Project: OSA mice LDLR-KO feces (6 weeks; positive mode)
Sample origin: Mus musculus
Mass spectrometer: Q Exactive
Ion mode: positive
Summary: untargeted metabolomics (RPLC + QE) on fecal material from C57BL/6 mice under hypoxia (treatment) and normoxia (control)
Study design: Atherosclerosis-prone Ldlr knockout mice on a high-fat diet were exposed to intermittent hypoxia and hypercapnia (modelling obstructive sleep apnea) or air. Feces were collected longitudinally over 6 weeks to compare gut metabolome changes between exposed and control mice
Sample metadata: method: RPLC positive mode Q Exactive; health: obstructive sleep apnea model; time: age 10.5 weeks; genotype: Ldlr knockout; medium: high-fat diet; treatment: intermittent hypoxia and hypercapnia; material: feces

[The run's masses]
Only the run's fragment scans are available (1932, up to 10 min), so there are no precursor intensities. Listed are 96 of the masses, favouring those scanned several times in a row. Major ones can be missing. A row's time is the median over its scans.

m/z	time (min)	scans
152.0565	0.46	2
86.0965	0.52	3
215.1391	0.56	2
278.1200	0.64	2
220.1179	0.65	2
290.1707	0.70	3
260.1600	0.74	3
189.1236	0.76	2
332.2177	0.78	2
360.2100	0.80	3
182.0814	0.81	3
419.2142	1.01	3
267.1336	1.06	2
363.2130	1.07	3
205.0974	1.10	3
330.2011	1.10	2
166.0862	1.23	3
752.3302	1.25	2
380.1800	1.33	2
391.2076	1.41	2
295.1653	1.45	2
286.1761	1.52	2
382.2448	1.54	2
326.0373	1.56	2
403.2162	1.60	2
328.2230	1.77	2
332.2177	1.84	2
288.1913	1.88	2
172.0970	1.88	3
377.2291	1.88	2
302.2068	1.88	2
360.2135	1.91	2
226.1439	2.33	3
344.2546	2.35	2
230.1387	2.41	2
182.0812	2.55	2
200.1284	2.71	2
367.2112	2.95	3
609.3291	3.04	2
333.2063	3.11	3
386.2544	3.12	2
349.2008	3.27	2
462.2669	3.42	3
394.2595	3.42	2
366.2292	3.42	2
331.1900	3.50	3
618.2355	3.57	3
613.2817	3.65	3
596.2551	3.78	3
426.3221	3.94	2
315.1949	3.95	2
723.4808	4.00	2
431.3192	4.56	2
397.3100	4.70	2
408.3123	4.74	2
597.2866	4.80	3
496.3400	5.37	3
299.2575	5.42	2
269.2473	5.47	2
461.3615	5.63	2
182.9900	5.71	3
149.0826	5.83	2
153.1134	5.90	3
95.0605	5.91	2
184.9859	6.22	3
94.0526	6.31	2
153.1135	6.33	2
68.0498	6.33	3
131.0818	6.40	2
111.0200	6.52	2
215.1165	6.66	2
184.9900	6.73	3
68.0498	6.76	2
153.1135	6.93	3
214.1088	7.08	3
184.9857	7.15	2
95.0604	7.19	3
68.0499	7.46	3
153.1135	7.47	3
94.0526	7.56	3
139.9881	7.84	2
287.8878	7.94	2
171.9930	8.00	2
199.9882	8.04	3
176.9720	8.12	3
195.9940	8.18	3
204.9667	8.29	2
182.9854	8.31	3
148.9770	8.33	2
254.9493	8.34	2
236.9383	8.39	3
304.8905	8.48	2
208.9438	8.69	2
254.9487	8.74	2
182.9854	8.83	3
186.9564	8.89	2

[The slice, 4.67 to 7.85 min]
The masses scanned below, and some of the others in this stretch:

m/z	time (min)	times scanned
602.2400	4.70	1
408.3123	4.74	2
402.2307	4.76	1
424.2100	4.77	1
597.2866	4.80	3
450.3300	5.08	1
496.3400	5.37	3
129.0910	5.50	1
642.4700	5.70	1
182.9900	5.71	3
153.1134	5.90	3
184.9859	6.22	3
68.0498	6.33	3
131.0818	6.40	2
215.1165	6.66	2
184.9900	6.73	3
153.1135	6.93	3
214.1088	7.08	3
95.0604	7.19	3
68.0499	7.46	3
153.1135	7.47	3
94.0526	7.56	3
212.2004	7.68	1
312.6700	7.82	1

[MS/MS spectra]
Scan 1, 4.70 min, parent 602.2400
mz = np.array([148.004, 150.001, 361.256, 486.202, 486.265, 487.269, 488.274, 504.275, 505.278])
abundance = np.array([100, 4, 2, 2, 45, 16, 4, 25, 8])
[M+Na]+ of C26H45NO9S2; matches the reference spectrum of CC(CCC(=O)NCCS(=O)(=O)O)C1CCC2C3CCC4CC(OS(=O)(=O)O)CCC4(C)C3CC(O)C12C. Alternative with the same formula: CC(CCC(=O)NCCS(=O)(=O)O)C1CCC2C3C(O)CC4CC(OS(=O)(=O)O)CCC4(C)C3CCC12C.
Annotated peaks: 148.004: C2H7NNaO3S+ | 504.275: C26H43NNaO5S+ (loss of H2O4S)

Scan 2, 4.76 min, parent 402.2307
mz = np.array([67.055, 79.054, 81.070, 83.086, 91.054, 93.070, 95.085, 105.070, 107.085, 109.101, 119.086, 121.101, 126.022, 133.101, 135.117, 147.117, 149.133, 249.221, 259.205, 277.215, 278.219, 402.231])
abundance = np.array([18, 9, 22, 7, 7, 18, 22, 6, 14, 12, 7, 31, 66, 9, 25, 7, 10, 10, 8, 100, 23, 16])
A weak lead: FA 18:3;O amide of taurine, C20H35NO5S, [M+H]+.
Annotated peaks: 67.055: C5H7+ | 79.054: C6H7+ | 81.070: C6H9+ | 83.086: C6H11+ | 91.054: C7H7+ | 93.070: C7H9+ | 95.085: C7H11+ | 105.070: C8H9+ | 107.085: C8H11+ | 109.101: C8H13+ | 119.086: C9H11+ | 121.101: C9H13+ | 126.022: C2H8NO3S+ | 133.101: C10H13+ | 135.117: C10H15+ | 147.117: C11H15+ | 149.133: C11H17+ | 249.221: C17H29O+ (loss of C3H7NO4S) | 259.205: C18H27O+ | 277.215: C18H29O2+ (loss of C2H7NO3S) | 402.231: C20H36NO5S+ (precursor)

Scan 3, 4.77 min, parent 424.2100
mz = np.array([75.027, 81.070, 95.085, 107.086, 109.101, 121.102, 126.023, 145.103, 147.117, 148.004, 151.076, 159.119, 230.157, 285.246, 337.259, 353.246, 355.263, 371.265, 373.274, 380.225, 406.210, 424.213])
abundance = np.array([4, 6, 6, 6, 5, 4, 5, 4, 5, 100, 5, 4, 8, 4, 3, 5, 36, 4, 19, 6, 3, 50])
Elutes with scan 2, and the two masses fit one molecule, C20H35NO5S, as [M+H]+ there and [M+Na]+ here. The ion is then C20H35NNaO5S+.
Annotated peaks: 81.070: C6H9+ | 95.085: C7H11+ | 107.086: C8H11+ | 109.101: C8H13+ | 147.117: C11H15+ | 148.004: C2H7NNaO3S+ | 151.076: C9H11O2+ | 230.157: C12H24NOS+ (loss of C8H11NaO4) | 380.225: C19H35NNaO3S+ (loss of CO2) | 424.213: C20H35NNaO5S+ (precursor)

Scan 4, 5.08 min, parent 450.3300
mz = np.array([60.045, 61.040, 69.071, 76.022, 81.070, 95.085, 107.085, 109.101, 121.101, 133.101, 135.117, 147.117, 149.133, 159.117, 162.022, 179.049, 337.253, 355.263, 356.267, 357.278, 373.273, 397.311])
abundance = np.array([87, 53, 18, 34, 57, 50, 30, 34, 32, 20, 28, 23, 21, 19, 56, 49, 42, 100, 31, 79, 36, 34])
Fragments with one fitting formula: 159.117 C12H15+, 149.133 C11H17+, 147.117 C11H15+, 135.117 C10H15+, 133.101 C10H13+, 121.101 C9H13+, 109.101 C8H13+, 107.085 C8H11+, 95.085 C7H11+, 81.070 C6H9+, 69.071 C5H9+, 60.045 C2H6NO+.

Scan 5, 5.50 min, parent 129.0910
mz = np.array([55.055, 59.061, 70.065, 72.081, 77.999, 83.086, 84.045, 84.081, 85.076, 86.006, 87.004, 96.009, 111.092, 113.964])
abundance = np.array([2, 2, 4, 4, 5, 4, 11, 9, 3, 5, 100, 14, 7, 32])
Tentative composition C7H13O2+. Some main peaks are unassigned, so the spectrum may be mixed.

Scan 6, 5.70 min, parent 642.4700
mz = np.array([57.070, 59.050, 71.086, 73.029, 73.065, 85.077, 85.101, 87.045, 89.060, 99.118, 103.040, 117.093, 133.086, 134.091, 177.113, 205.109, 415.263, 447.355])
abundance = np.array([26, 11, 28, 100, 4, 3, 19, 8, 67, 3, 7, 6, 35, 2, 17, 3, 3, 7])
Fragments with one fitting formula: 133.086 C6H13O3+, 103.040 C4H7O3+, 89.060 C4H9O2+, 87.045 C4H7O2+, 85.101 C6H13+, 73.029 C3H5O2+, 71.086 C5H11+, 59.050 C3H7O+, 57.070 C4H9+.

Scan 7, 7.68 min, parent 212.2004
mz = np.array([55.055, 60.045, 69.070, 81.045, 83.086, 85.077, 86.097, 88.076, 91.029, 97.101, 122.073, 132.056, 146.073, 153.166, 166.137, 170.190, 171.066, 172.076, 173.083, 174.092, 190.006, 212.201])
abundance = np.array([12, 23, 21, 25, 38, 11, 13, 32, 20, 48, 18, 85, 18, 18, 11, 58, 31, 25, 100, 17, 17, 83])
Tentative composition C13H26NO+. Some main peaks are unassigned, so the spectrum may be mixed.

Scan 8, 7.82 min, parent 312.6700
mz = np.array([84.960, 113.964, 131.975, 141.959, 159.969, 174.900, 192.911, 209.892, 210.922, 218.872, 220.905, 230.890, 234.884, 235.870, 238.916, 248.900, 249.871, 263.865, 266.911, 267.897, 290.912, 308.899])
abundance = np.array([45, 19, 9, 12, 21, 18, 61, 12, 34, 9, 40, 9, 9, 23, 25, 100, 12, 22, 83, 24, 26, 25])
Likely inorganic or metal-containing ion.

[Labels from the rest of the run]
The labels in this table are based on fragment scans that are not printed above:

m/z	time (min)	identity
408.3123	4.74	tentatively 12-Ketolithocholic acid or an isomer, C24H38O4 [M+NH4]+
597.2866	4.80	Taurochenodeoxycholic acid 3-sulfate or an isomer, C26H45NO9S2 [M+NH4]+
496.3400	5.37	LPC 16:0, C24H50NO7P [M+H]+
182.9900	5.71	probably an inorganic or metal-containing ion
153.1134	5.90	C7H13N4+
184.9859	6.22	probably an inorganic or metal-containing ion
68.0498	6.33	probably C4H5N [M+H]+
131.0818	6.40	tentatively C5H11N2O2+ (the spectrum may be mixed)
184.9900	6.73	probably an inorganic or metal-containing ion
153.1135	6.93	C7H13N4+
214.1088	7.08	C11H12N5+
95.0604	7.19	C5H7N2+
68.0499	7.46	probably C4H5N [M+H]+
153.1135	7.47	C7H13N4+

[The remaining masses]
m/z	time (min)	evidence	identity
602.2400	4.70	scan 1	putatively CC(CCC(=O)NCCS(=O)(=O)O)C1CCC2C3CCC4CC(OS(=O)(=O)O)CCC4(C)C3CC(O)C12C or an isomer, C26H45NO9S2 [M+Na]+
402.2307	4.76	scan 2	tentatively FA 18:3;O amide of taurine, C20H35NO5S [M+H]+
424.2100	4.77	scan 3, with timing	probably [M+Na]+ of the molecule that gives 402.2307 (tentatively FA 18:3;O amide of taurine)
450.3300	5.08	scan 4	unlabelled
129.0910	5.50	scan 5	tentatively C7H13O2+ (the spectrum may be mixed)
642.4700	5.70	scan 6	unlabelled
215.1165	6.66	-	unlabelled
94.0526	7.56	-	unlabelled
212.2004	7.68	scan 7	tentatively C13H26NO+ (the spectrum may be mixed)
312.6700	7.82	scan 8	probably an inorganic or metal-containing ion

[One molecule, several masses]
- At 4.76 min, 2 masses probably come from one molecule, tentatively FA 18:3;O amide of taurine (C20H35NO5S): 402.2307 [M+H]+ and 424.2100 [M+Na]+.